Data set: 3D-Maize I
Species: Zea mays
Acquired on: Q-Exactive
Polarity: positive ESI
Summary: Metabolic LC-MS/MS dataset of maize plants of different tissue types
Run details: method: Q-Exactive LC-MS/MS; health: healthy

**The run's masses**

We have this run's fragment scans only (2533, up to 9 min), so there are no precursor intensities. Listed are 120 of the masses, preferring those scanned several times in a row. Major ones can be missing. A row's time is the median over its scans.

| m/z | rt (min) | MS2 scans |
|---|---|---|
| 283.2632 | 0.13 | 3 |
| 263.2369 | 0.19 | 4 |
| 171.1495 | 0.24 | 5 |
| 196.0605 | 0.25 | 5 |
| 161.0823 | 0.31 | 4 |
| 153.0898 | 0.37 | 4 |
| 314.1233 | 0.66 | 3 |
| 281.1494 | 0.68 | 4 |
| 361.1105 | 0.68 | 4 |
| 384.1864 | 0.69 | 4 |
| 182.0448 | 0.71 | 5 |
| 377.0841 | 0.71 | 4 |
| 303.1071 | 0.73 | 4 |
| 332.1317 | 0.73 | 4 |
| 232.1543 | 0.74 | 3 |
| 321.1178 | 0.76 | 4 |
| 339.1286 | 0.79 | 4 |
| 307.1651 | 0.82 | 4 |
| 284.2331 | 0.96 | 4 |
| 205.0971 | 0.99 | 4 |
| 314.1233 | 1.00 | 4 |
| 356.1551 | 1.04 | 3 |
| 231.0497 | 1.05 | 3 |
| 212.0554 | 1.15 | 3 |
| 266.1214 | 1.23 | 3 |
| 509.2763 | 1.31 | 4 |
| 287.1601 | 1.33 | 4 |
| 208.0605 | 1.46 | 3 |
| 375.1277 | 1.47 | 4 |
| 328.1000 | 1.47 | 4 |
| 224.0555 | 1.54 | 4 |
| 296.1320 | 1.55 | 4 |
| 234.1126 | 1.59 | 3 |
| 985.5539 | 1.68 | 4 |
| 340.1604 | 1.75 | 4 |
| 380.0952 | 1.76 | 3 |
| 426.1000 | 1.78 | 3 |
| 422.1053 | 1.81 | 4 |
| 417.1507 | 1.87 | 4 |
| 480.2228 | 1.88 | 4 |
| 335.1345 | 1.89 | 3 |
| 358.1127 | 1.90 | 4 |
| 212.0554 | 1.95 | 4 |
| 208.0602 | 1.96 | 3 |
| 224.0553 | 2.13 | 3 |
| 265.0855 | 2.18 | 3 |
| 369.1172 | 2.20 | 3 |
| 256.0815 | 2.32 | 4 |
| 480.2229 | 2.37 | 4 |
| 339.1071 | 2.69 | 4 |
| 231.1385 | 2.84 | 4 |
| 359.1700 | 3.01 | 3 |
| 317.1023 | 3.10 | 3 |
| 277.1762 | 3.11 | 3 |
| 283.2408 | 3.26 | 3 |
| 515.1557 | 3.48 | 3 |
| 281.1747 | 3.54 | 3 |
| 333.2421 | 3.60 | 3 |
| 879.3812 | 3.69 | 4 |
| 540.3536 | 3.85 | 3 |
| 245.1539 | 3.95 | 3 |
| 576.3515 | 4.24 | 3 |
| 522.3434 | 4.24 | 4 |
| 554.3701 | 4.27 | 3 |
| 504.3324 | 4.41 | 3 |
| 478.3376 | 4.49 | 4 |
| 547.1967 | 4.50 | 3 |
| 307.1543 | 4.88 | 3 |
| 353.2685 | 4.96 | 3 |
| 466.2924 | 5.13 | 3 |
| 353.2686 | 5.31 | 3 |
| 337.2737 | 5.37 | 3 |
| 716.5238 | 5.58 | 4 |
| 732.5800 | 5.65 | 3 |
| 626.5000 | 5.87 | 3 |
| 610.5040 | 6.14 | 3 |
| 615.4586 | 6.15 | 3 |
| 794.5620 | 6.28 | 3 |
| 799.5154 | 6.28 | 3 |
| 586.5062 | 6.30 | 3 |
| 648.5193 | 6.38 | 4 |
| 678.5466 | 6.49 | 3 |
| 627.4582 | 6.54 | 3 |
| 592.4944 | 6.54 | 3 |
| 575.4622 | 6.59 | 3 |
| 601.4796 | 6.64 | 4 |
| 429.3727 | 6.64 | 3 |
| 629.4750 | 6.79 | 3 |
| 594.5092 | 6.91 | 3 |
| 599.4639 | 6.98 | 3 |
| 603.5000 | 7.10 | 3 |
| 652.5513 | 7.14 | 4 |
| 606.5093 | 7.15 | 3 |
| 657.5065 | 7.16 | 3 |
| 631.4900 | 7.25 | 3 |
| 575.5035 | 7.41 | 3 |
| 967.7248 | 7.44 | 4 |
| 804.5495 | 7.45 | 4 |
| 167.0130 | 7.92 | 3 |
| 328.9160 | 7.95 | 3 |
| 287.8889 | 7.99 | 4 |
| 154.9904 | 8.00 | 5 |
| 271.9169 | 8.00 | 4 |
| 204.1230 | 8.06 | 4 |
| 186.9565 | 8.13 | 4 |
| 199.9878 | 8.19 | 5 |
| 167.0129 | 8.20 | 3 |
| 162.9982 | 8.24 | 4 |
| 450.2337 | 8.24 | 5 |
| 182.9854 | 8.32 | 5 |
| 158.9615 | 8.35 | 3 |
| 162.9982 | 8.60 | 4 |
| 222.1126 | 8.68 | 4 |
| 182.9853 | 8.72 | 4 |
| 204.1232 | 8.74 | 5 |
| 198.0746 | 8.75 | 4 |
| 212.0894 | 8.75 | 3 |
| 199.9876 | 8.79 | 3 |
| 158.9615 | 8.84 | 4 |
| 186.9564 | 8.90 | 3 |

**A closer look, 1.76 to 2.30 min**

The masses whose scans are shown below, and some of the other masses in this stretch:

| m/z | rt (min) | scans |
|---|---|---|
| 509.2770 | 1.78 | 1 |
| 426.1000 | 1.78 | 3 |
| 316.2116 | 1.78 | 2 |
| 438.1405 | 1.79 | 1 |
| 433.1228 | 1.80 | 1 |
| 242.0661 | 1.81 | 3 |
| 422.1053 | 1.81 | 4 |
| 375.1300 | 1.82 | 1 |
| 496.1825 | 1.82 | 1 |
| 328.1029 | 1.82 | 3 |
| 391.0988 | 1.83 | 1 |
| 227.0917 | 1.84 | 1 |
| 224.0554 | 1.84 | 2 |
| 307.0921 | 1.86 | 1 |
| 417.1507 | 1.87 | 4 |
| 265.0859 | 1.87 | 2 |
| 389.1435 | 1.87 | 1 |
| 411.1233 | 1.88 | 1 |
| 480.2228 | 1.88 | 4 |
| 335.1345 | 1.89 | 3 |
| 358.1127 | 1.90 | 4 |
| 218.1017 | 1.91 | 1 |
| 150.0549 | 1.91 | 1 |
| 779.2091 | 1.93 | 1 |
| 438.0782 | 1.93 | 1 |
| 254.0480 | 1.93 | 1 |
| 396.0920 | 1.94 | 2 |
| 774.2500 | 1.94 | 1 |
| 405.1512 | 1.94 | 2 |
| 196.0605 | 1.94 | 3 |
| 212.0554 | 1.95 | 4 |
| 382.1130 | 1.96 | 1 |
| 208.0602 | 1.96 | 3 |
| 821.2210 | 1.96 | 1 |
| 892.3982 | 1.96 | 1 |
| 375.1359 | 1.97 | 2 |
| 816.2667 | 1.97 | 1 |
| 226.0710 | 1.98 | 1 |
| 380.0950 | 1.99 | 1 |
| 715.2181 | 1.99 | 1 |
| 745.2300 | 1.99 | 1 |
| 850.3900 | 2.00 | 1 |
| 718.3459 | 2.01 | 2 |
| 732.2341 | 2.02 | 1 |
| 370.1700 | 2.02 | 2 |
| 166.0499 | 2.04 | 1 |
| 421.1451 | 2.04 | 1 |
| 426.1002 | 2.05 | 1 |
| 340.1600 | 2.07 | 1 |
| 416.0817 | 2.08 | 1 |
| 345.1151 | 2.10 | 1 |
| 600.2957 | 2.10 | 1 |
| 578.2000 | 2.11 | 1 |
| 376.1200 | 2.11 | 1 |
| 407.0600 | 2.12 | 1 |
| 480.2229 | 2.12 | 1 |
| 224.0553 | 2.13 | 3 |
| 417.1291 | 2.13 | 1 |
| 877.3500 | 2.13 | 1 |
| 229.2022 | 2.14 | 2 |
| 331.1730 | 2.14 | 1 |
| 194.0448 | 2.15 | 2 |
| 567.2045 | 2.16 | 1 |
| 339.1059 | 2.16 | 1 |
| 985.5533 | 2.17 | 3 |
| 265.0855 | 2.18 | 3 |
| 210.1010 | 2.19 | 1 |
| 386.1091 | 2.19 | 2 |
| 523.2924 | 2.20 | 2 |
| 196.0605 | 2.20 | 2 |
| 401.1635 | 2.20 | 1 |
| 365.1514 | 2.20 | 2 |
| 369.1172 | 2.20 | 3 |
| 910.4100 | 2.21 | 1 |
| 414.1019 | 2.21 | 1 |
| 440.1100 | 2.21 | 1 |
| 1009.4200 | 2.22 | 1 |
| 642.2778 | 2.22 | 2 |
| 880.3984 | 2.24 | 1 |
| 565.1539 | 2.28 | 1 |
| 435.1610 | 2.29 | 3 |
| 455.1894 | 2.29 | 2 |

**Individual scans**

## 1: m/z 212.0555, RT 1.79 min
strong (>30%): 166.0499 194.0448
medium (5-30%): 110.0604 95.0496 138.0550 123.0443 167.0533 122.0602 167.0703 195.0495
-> Likely DIMBOA, COc1ccc2c(c1)OC(O)C(=O)N2O (C9H9NO5, [M+H]+). (p = 0.78). Likely class: Benzoxazines.
Peak formulas, by exact mass: 95.0496 = C6H7O+ loss of C3H3NO4 | 110.0604 = C6H8NO+ loss of C3H2O4 | 122.0602 = C7H8NO+ loss of C2H2O4 | 123.0443 = C7H7O2+ loss of C2H3NO3 | 138.0550 = C7H8NO2+ loss of C2H2O3 | 166.0499 = C8H8NO3+ loss of CH2O2 | 194.0448 = C9H8NO4+ loss of H2O
Structure candidates for C9H9NO5 [M+H]+, most likely first: DIMBOA, COc1ccc2c(c1)OC(O)C(=O)N2O 0.78 | not listed 0.22

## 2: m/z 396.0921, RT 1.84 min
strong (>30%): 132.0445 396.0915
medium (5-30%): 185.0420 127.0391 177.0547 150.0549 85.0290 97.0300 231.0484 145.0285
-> By mass alone: 85.0290 C4H5O2+. No confident formula. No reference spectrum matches.

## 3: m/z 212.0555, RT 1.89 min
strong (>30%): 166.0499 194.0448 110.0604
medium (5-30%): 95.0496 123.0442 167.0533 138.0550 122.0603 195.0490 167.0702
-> Likely DIMBOA, COc1ccc2c(c1)OC(O)C(=O)N2O (C9H9NO5, [M+H]+). (p = 0.78). Likely class: Benzoxazines.
Peak formulas, by exact mass: 95.0496 = C6H7O+ loss of C3H3NO4 | 110.0604 = C6H8NO+ loss of C3H2O4 | 122.0603 = C7H8NO+ loss of C2H2O4 | 123.0442 = C7H7O2+ loss of C2H3NO3 | 138.0550 = C7H8NO2+ loss of C2H2O3 | 166.0499 = C8H8NO3+ loss of CH2O2 | 194.0448 = C9H8NO4+ loss of H2O
Structure candidates for C9H9NO5 [M+H]+, most likely first: DIMBOA, COc1ccc2c(c1)OC(O)C(=O)N2O 0.78 | not listed 0.22

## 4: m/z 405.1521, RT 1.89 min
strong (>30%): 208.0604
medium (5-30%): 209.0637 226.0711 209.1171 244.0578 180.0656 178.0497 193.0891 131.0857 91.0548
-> Ion formula probably C16H25N2O10+. (p = 0.57).
Peak formulas, by exact mass: 91.0548 = C7H7+ | 131.0857 = C10H11+ | 178.0497 = C9H8NO3+ | 180.0656 = C9H10NO3+ | 208.0604 = C10H10NO4+ loss of C6H15NO6 | 209.1171 = C12H17O3+ loss of C4H8N2O7 | 226.0711 = C10H12NO5+ loss of C6H13NO5 | 244.0578 = C10H12O7+•
Structure candidates for C16H21NO10 [M+NH4]+, most likely first: COc1ccc2c(c1OC)OC(OC1OC(CO)C(O)C(O)C1O)C(=O)N2 0.38 | CON1C(=O)C(OC2OC(CO)C(O)C(O)C2O)Oc2cc(CO)ccc21 0.05 | not listed 0.57

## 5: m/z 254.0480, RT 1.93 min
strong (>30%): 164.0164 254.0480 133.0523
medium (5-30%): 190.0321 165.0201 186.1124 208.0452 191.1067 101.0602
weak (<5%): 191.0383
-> Neutral losses: CH2O2 + H2O to 190.0321. Formula candidates: C11H12NO4S+, score 0.81. The first would be C11H11NO4S as [M+H]+. Under C11H12NO4S+: fragments: 190.0321 C10H8NOS+, 164.0164 C8H6NOS+, 101.0602 C5H9O2+. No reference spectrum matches.

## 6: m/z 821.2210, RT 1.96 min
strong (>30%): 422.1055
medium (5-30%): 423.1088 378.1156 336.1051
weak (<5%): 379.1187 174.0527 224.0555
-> Ion C34H42N2NaO20+, likely [2M+Na]+ of C17H21NO10; structure open. Another ion of the same compound would help confirm this. (p = 0.86).
Peak formulas, by exact mass: 336.1051 = C14H19NNaO7+ | 378.1156 = C16H21NNaO8+

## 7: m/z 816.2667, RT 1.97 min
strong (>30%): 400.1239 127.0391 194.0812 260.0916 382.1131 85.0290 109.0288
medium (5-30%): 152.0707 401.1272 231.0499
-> Elutes with scan 6, and together they fit one molecule, C17H21NO10, as [2M+Na]+ there and [2M+NH4]+ here. The ion is then C34H46N3O20+.
Peak formulas, by exact mass: 85.0290 = C4H5O2+ | 109.0288 = C6H5O2+ | 127.0391 = C6H7O3+ | 152.0707 = C8H10NO2+ | 194.0812 = C10H12NO3+ | 231.0499 = C9H11O7+ | 260.0916 = C14H14NO4+ | 382.1131 = C17H20NO9+ | 400.1239 = C17H22NO10+

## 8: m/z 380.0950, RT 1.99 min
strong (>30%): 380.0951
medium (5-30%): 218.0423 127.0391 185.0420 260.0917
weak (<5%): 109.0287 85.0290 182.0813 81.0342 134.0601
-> Ion formula probably C15H19NNaO9+. (p = 0.51).
Peak formulas, by exact mass: 81.0342 = C5H5O+ | 85.0290 = C4H5O2+ | 109.0287 = C6H5O2+ | 127.0391 = C6H7O3+ | 134.0601 = C8H8NO+ | 182.0813 = C9H12NO3+ loss of C6H7NaO6 | 185.0420 = C6H10NaO5+ loss of C9H9NO4 | 218.0423 = C9H9NNaO4+ loss of C6H10O5 | 260.0917 = C14H14NO4+ | 380.0951 = precursor

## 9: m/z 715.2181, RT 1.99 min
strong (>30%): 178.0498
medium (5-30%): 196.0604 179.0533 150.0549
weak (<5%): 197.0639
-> Ion formula probably C30H39N2O18+. (p = 0.84).
Peak formulas, by exact mass: 150.0549 = C8H8NO2+ | 178.0498 = C9H8NO3+ | 196.0604 = C9H10NO4+

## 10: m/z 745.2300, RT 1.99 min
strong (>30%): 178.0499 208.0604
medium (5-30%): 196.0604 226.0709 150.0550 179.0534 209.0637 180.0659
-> Formula candidates: C32H45N2O14S2+, score 0.09. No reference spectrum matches.

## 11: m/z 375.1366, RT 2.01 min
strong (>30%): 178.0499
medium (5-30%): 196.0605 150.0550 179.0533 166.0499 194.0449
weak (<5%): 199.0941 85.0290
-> Formula candidates: C19H23N2O4S+, score 0.62. The first would be C19H22N2O4S as [M+H]+. Under C19H23N2O4S+: fragments: 196.0605 C9H10NO4+, 194.0449 C9H8NO4+, 178.0499 C9H8NO3+, 166.0499 C8H8NO3+, 150.0550 C8H8NO2+. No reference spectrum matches.

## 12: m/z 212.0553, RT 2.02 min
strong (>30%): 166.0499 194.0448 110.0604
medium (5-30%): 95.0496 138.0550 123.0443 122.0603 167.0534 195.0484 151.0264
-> Likely DIMBOA, COc1ccc2c(c1)OC(O)C(=O)N2O (C9H9NO5, [M+H]+). (p = 0.79). Likely class: Benzoxazines.
Peak formulas, by exact mass: 95.0496 = C6H7O+ loss of C3H3NO4 | 110.0604 = C6H8NO+ loss of C3H2O4 | 122.0603 = C7H8NO+ loss of C2H2O4 | 123.0443 = C7H7O2+ loss of C2H3NO3 | 138.0550 = C7H8NO2+ loss of C2H2O3 | 166.0499 = C8H8NO3+ loss of CH2O2 | 194.0448 = C9H8NO4+ loss of H2O
Structure candidates for C9H9NO5 [M+H]+, most likely first: DIMBOA, COc1ccc2c(c1)OC(O)C(=O)N2O 0.79 | not listed 0.21

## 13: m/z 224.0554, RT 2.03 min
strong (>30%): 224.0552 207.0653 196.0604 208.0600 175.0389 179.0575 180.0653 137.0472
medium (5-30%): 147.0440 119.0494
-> Ion formula C10H10NO5+; adduct and structure open. A better scan would help confirm this. (p = 0.96).
Peak formulas, by exact mass: 119.0494 = C8H7O+ loss of C2H3NO4 | 137.0472 = C7H7NO2+• | 147.0440 = C9H7O2+ loss of CH3NO3 | 179.0575 = C9H9NO3+• | 180.0653 = C9H10NO3+ loss of CO2 | 196.0604 = C9H10NO4+ loss of CO | 224.0552 = precursor
Structure candidates, most likely first: 6,7-dimethoxy-4H-1,4-benzoxazine-2,3-dione, COc1cc2[nH]c(=O)c(=O)oc2cc1OC as [M+H]+ 0.09 | 2,4-Dihydroxy-6,7-dimethoxy-2H-1,4-benzoxazin-3(4H)-one, COc1cc2c(cc1OC)N(O)C(=O)C(O)O2 as [M+H-H2O]+ 0.04 | 2,4-Dihydroxy-7,8-dimethoxy-2H-1,4-benzoxazin-3(4H)-one, COc1ccc2c(c1OC)OC(O)C(=O)N2O as [M+H-H2O]+ 0.04 | not listed 0.83

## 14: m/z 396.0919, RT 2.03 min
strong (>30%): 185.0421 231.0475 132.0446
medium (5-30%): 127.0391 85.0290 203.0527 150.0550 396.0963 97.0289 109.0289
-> [M+Na]+ of C15H19NO10; a weak lead is DIMBOA + O-Hex, COc1ccc2c(c1)OC(OC1OC(CO)C(O)C(O)C1O)C(=O)N2O or something close to it. A better scan would help confirm this. (p = 0.53).
Peak formulas, by exact mass: 85.0290 = C4H5O2+ | 97.0289 = C5H5O2+ | 109.0289 = C6H5O2+ | 127.0391 = C6H7O3+ | 132.0446 = C8H6NO+ | 150.0550 = C8H8NO2+ | 185.0421 = C6H10NaO5+ | 203.0527 = C6H12NaO6+ loss of C9H7NO4 | 231.0475 = C7H12NaO7+ loss of C8H7NO3

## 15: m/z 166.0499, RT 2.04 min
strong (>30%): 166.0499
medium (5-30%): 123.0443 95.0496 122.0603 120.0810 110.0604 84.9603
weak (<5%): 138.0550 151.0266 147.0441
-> Ion C8H8NO3+, likely [M+H]+ of C8H7NO3; structure open. A better scan would help confirm this. (p = 0.86).
Peak formulas, by exact mass: 95.0496 = C6H7O+ loss of C2HNO2 | 110.0604 = C6H8NO+ loss of C2O2 | 122.0603 = C7H8NO+ loss of CO2 | 123.0443 = C7H7O2+ loss of HNCO | 138.0550 = C7H8NO2+ loss of CO | 151.0266 = C7H5NO3+• | 166.0499 = precursor
Structure candidates for C8H7NO3 [M+H]+, most likely first: Coixol, COc1ccc2nc(O)oc2c1 0.26 | 5-methoxy-3H-1,3-benzoxazol-2-one, COc1ccc2oc(=O)[nH]c2c1 0.05 | not listed 0.69

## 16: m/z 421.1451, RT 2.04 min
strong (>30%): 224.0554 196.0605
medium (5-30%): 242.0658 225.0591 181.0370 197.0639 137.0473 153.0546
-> Likely COc1ccc2c(c1OC)OC(OC1OC(CO)C(O)C(O)C1O)C(=O)N2O or a close isomer (C16H21NO11, [M+NH4]+). (p = 0.72). Likely class: Organooxygen compounds.
Peak formulas, by exact mass: 153.0546 = C8H9O3+ | 181.0370 = C8H7NO4+• | 196.0605 = C9H10NO4+ | 224.0554 = C10H10NO5+ loss of C6H15NO6 | 242.0658 = C10H12NO6+ loss of C6H13NO5

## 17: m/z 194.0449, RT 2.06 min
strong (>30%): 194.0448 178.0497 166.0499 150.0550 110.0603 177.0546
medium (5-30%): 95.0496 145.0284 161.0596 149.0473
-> Ion formula C9H8NO4+; adduct and structure open. (p = 1.00).
Peak formulas, by exact mass: 95.0496 = C6H7O+ loss of C3HNO3 | 110.0603 = C6H8NO+ loss of C3O3 | 149.0473 = C8H7NO2+• | 150.0550 = C8H8NO2+ loss of CO2 | 166.0499 = C8H8NO3+ loss of CO | 194.0448 = precursor

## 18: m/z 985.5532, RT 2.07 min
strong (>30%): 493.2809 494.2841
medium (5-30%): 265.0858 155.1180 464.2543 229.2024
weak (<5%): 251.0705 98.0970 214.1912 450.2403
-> Ion formula probably C56H73N8O8+. (p = 0.62).
Peak formulas, by exact mass: 155.1180 = C8H15N2O+ | 229.2024 = C11H25N4O+ | 251.0705 = C16H11O3+

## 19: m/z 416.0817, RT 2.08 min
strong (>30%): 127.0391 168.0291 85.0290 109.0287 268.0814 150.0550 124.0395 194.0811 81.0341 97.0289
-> Ion C16H18NO12+, likely [M+H]+ of C16H17NO12; structure open. (p = 0.77).
Peak formulas, by exact mass: 81.0341 = C5H5O+ | 85.0290 = C4H5O2+ | 97.0289 = C5H5O2+ | 109.0287 = C6H5O2+ | 124.0395 = C6H6NO2+ | 127.0391 = C6H7O3+ | 150.0550 = C8H8NO2+ | 168.0291 = C7H6NO4+ | 194.0811 = C10H12NO3+ | 268.0814 = C12H14NO6+ loss of C4H4O6

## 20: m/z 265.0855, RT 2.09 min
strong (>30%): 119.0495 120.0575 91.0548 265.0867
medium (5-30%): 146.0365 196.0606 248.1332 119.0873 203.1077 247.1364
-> Ion formula probably C17H13O3+. (p = 0.70).
Peak formulas, by exact mass: 91.0548 = C7H7+ loss of C10H6O3 | 119.0495 = C8H7O+ loss of C9H6O2 | 120.0575 = C8H8O+• | 146.0365 = C9H6O2+• | 265.0867 = precursor

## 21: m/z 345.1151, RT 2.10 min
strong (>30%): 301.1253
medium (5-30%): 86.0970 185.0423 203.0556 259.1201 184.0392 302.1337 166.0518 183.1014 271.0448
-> Neutral losses: CO2 to 301.1253. By mass alone: 86.0970 C5H12N+. No confident formula. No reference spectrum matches.

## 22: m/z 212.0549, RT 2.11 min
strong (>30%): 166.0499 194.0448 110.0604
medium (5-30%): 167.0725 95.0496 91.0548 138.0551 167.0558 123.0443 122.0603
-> Likely DIMBOA, COc1ccc2c(c1)OC(O)C(=O)N2O (C9H9NO5, [M+H]+). (p = 0.77). Likely class: Benzoxazines.
Peak formulas, by exact mass: 91.0548 = C7H7+ loss of C2H3NO5 | 95.0496 = C6H7O+ loss of C3H3NO4 | 110.0604 = C6H8NO+ loss of C3H2O4 | 122.0603 = C7H8NO+ loss of C2H2O4 | 123.0443 = C7H7O2+ loss of C2H3NO3 | 138.0551 = C7H8NO2+ loss of C2H2O3 | 166.0499 = C8H8NO3+ loss of CH2O2 | 194.0448 = C9H8NO4+ loss of H2O
Structure candidates for C9H9NO5 [M+H]+, most likely first: DIMBOA, COc1ccc2c(c1)OC(O)C(=O)N2O 0.77 | not listed 0.23

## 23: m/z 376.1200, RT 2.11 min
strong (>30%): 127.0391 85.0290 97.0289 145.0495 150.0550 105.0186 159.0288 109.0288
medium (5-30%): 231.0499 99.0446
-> By mass alone: 109.0288 C6H5O2+, 105.0186 C3H5O4+, 99.0446 C5H7O2+, 97.0289 C5H5O2+, 85.0290 C4H5O2+. No confident formula. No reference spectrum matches.

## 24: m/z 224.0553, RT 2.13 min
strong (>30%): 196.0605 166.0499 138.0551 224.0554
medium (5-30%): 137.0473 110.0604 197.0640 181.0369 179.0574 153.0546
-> Ion formula C10H10NO5+; adduct and structure open. May be an in-source fragment. (p = 0.99).
Peak formulas, by exact mass: 110.0604 = C6H8NO+ loss of C4H2O4 | 137.0473 = C7H7NO2+• | 138.0551 = C7H8NO2+ loss of C3H2O3 | 153.0546 = C8H9O3+ loss of C2HNO2 | 166.0499 = C8H8NO3+ loss of C2H2O2 | 179.0574 = C9H9NO3+• | 181.0369 = C8H7NO4+• | 196.0605 = C9H10NO4+ loss of CO | 224.0554 = precursor

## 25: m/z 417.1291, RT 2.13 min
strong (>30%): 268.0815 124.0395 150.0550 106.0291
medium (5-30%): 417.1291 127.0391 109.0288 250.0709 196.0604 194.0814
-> Formula candidates: C20H21N2O8+, score 0.77. The first would be C20H20N2O8 as [M+H]+. Under C20H21N2O8+: fragments: 268.0815 C12H14NO6+, 250.0709 C12H12NO5+, 196.0604 C9H10NO4+, 194.0814 C10H12NO3+, 150.0550 C8H8NO2+, 127.0391 C6H7O3+, 124.0395 C6H6NO2+, 109.0288 C6H5O2+, 106.0291 C6H4NO+. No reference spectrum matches.

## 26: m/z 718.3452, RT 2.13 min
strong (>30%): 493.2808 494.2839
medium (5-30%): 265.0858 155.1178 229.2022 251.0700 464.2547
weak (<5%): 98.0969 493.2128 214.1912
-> No confident formula. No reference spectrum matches.

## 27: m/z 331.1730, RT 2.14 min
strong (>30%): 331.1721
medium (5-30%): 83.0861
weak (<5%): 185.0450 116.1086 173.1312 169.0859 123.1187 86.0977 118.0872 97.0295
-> By mass alone: 118.0872 C5H12NO2+, 83.0861 C6H11+. No confident formula. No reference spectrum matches.

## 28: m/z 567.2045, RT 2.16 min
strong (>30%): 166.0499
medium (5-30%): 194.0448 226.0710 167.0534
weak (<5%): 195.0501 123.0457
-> Ion C22H35N2O15+, likely [M+NH4]+ of C22H31NO15; structure open. (p = 0.99). Likely class: Benzoxazines.
Peak formulas, by exact mass: 166.0499 = C8H8NO3+ | 194.0448 = C9H8NO4+ | 226.0710 = C10H12NO5+
Structure candidates for C22H31NO15 [M+NH4]+, most likely first: COc1ccc2c(c1)OC(OC1OC(CO)C(O)C(OC3OC(CO)C(O)C(O)C3O)C1O)C(=O)N2OC (in silico) 0.07 | COc1ccc2c(c1)OC(OC1OC(COC3OC(CO)C(O)C(O)C3O)C(O)C(O)C1O)C(=O)N2OC (in silico) 0.05 | COc1ccc2c(c1)OC(OC1OC(CO)C(OC3OC(CO)C(O)C(O)C3O)C(O)C1O)C(=O)N2OC (in silico) 0.04 | not listed 0.84

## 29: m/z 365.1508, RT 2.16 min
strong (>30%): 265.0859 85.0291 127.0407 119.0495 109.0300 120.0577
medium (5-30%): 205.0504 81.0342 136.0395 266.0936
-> By mass alone: 85.0291 C4H5O2+, 81.0342 C5H5O+. No confident formula. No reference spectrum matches.

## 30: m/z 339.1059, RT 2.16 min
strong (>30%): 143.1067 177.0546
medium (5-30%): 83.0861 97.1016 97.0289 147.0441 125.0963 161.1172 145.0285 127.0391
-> Ion formula C16H19O8+; adduct and structure open. (p = 1.00).
Peak formulas, by exact mass: 83.0861 = C6H11+ | 97.0289 = C5H5O2+ | 97.1016 = C7H13+ | 125.0963 = C8H13O+ | 127.0391 = C6H7O3+ | 143.1067 = C8H15O2+ loss of C8H4O6 | 145.0285 = C9H5O2+ loss of C7H14O6 | 147.0441 = C9H7O2+ loss of C7H12O6 | 177.0546 = C10H9O3+ loss of C6H10O5

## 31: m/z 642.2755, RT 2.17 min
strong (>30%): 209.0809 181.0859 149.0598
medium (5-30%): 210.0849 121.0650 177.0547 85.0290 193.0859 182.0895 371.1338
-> Ion C30H44NO14+, likely [M+NH4]+ of C30H40O14; structure open. (p = 0.99).
Peak formulas, by exact mass: 85.0290 = C4H5O2+ | 121.0650 = C8H9O+ | 149.0598 = C9H9O2+ | 177.0547 = C10H9O3+ | 181.0859 = C10H13O3+ | 193.0859 = C11H13O3+ | 209.0809 = C11H13O4+ | 371.1338 = C17H23O9+

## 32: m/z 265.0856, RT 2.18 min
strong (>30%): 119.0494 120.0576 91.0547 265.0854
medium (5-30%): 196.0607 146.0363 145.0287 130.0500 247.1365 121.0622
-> Ion formula probably C17H13O3+. (p = 0.70).
Peak formulas, by exact mass: 91.0547 = C7H7+ loss of C10H6O3 | 119.0494 = C8H7O+ loss of C9H6O2 | 120.0576 = C8H8O+• | 145.0287 = C9H5O2+ loss of C8H8O | 146.0363 = C9H6O2+• | 265.0854 = precursor

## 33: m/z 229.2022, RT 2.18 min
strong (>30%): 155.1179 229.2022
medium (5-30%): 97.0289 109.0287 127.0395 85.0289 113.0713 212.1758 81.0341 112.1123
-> Ion C11H25N4O+, likely [M+H]+ of C11H24N4O; structure open. A better scan would help confirm this. (p = 0.85).
Peak formulas, by exact mass: 81.0341 = C5H5O+ | 112.1123 = C7H14N+ loss of C4H11N3O | 113.0713 = C5H9N2O+ loss of C6H16N2 | 155.1179 = C8H15N2O+ loss of C3H10N2 | 212.1758 = C11H22N3O+ loss of NH3 | 229.2022 = precursor
Structure candidates for C11H24N4O [M+H]+, most likely first: N-(3-aminopropyl)-N'-(3-isocyanatopropyl)butane-1,4-diamine, NCCCNCCCCNCCCN=C=O 0.12 | NCCCNCCCCN1CCCNC1=O (in silico) 0.10 | not listed 0.78

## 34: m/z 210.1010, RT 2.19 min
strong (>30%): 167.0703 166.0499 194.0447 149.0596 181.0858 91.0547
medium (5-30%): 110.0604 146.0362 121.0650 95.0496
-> By mass alone: 91.0547 C7H7+. No confident formula. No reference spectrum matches.

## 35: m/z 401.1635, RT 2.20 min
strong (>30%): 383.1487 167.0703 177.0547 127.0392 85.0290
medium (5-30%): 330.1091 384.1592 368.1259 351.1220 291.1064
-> By mass alone: 85.0290 C4H5O2+. No confident formula. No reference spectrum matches.

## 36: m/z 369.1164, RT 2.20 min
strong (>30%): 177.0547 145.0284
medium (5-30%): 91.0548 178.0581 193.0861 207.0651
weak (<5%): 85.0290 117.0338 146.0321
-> Ion C17H21O9+, likely [M+H]+ of C17H20O9; structure open. (p = 0.98).
Peak formulas, by exact mass: 85.0290 = C4H5O2+ | 91.0548 = C7H7+ | 145.0284 = C9H5O2+ | 177.0547 = C10H9O3+ loss of C7H12O6 | 193.0861 = C11H13O3+ loss of C6H8O6 | 207.0651 = C11H11O4+ loss of C6H10O5
Structure candidates for C17H20O9 [M+H]+, most likely first: 3-O-Feruloylquinic acid, COc1cc(C=CC(=O)OC2CC(O)(C(=O)O)CC(O)C2O)ccc1O 0.05 | 4-Feruloylquinic acid, COc1cc(C=CC(=O)OC2C(O)CC(O)(C(=O)O)CC2O)ccc1O 0.05 | not listed 0.90

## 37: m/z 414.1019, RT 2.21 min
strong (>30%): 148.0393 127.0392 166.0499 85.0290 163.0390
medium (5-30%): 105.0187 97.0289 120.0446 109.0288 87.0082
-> Ion formula probably C17H20NO11+. Another ion of the same compound would help confirm this. (p = 0.62).
Peak formulas, by exact mass: 85.0290 = C4H5O2+ | 87.0082 = C3H3O3+ | 97.0289 = C5H5O2+ | 105.0187 = C3H5O4+ | 109.0288 = C6H5O2+ | 120.0446 = C7H6NO+ | 127.0392 = C6H7O3+ | 148.0393 = C8H6NO2+ | 163.0390 = C9H7O3+ | 166.0499 = C8H8NO3+

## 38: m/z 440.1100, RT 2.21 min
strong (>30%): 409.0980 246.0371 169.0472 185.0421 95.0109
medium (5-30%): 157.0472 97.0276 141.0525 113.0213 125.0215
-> No confident formula. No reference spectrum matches.

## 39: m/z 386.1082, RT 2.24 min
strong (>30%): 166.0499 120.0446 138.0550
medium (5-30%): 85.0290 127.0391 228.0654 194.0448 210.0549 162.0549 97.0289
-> Ion formula C16H20NO10+; adduct and structure open. A better scan would help confirm this. (p = 0.92).
Peak formulas, by exact mass: 85.0290 = C4H5O2+ | 97.0289 = C5H5O2+ | 120.0446 = C7H6NO+ | 127.0391 = C6H7O3+ | 138.0550 = C7H8NO2+ | 162.0549 = C9H8NO2+ | 166.0499 = C8H8NO3+ | 194.0448 = C9H8NO4+ loss of C7H12O6 | 210.0549 = C13H8NO2+ | 228.0654 = C13H10NO3+

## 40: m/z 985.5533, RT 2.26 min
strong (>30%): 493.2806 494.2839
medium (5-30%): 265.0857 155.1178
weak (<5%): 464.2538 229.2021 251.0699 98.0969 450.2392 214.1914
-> Ion formula probably C56H73N8O8+. (p = 0.62).
Peak formulas, by exact mass: 155.1178 = C8H15N2O+ | 229.2021 = C11H25N4O+ | 251.0699 = C16H11O3+

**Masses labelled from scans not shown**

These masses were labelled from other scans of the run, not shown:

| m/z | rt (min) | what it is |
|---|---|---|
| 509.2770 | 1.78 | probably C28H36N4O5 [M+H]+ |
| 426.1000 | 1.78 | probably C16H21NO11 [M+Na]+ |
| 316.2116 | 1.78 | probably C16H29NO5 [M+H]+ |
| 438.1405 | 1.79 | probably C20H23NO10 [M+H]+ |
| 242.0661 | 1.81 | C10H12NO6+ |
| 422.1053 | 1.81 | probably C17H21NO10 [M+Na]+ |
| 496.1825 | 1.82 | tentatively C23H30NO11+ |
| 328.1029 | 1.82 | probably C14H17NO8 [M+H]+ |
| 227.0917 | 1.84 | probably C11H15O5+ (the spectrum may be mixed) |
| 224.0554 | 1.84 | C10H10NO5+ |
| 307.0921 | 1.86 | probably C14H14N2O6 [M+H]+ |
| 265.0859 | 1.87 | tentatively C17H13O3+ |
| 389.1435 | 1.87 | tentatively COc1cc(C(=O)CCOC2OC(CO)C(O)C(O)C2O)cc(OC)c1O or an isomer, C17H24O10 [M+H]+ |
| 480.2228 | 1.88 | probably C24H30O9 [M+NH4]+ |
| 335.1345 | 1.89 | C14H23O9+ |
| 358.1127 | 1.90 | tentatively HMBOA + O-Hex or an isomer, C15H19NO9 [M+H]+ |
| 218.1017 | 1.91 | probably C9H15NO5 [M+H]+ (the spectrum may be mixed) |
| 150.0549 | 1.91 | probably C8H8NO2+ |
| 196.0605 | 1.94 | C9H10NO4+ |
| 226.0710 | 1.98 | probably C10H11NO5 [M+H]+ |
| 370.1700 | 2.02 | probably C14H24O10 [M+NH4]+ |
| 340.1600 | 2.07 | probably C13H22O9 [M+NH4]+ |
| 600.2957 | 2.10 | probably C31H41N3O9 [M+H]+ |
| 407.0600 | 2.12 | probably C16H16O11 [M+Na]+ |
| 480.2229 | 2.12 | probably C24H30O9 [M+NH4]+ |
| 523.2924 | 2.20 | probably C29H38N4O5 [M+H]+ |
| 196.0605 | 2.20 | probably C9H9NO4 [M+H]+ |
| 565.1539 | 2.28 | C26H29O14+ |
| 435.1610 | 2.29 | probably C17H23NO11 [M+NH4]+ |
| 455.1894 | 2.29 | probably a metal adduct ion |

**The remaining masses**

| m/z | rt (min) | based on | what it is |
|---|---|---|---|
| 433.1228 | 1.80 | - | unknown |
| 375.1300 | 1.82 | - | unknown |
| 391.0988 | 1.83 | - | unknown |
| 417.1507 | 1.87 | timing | probably [M+NH4]+ of the molecule that gives 422.1053 (C17H21NO10) |
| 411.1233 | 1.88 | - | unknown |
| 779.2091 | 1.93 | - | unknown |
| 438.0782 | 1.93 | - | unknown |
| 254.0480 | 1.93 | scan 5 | unknown |
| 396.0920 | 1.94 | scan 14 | tentatively DIMBOA + O-Hex or an isomer, C15H19NO10 [M+Na]+ |
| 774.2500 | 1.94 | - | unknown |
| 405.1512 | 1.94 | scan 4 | tentatively C16H25N2O10+ |
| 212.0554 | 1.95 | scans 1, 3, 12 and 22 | likely DIMBOA, C9H9NO5 [M+H]+ |
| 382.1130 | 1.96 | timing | probably [M+H-H2O]+ of the molecule that gives 816.2667 (C17H21NO10) |
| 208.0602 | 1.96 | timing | probably [M+H-H2O]+ of the molecule that gives 226.0710 (C10H11NO5) |
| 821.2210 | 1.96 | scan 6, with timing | probably [2M+Na]+ of the molecule that gives 816.2667 (C17H21NO10) |
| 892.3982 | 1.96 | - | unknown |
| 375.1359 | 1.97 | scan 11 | unknown |
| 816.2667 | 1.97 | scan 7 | probably C17H21NO10 [2M+NH4]+ |
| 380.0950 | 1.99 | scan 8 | tentatively C15H19NNaO9+ |
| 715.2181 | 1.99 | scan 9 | tentatively C30H39N2O18+ |
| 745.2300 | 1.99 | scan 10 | unknown |
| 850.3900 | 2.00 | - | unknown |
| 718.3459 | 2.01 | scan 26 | unknown |
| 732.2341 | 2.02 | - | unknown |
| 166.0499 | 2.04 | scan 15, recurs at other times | probably C8H7NO3 [M+H]+ (perhaps background, or a peak's tail) |
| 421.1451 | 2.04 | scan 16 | likely COc1ccc2c(c1OC)OC(OC1OC(CO)C(O)C(O)C1O)C(=O)N2O or an isomer, C16H21NO11 [M+NH4]+ |
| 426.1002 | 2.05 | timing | probably [M+Na]+ of the molecule that gives 421.1451 (C16H21NO11) |
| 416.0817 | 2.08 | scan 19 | probably C16H17NO12 [M+H]+ |
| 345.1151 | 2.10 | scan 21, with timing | probably [M+Na]+ of the molecule that gives 340.1600 (C13H22O9) |
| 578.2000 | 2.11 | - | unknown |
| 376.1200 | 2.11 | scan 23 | unknown |
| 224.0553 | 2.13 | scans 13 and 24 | probably C10H10NO5+ |
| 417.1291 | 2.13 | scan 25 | unknown |
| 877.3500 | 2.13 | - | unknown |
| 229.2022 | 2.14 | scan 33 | probably C11H24N4O [M+H]+ |
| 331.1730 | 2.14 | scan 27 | unknown |
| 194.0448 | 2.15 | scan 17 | C9H8NO4+ |
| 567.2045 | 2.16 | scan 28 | probably C22H31NO15 [M+NH4]+ |
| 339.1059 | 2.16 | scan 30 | C16H19O8+ |
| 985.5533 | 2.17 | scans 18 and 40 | tentatively C56H73N8O8+ |
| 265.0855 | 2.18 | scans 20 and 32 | tentatively C17H13O3+ |
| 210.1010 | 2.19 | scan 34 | unknown |
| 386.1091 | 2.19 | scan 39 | probably C16H20NO10+ |
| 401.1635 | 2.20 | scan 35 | unknown |
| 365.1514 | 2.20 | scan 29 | unknown |
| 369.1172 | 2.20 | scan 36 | probably C17H20O9 [M+H]+ |
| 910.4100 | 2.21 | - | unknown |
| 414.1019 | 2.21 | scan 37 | tentatively C17H20NO11+ |
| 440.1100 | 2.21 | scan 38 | unknown |
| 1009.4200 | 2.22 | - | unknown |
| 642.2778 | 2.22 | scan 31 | probably C30H40O14 [M+NH4]+ |
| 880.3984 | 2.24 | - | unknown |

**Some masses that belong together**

- At 1.81 min, 2 masses probably come from one molecule, C17H21NO10: 422.1053 [M+Na]+ and 417.1507 [M+NH4]+.
- At 1.97 min, 3 masses probably come from one molecule, C17H21NO10: 816.2667 [2M+NH4]+, 382.1130 [M+H-H2O]+ and 821.2210 [2M+Na]+.
- At 1.98 min, 2 masses probably come from one molecule, C10H11NO5: 226.0710 [M+H]+ and 208.0602 [M+H-H2O]+.
- At 2.04 min, 2 masses probably come from one molecule, likely COc1ccc2c(c1OC)OC(OC1OC(CO)C(O)C(O)C1O)C(=O)N2O or an isomer (C16H21NO11): 421.1451 [M+NH4]+ and 426.1002 [M+Na]+.
- At 2.07 min, 2 masses probably come from one molecule, C13H22O9: 340.1600 [M+NH4]+ and 345.1151 [M+Na]+.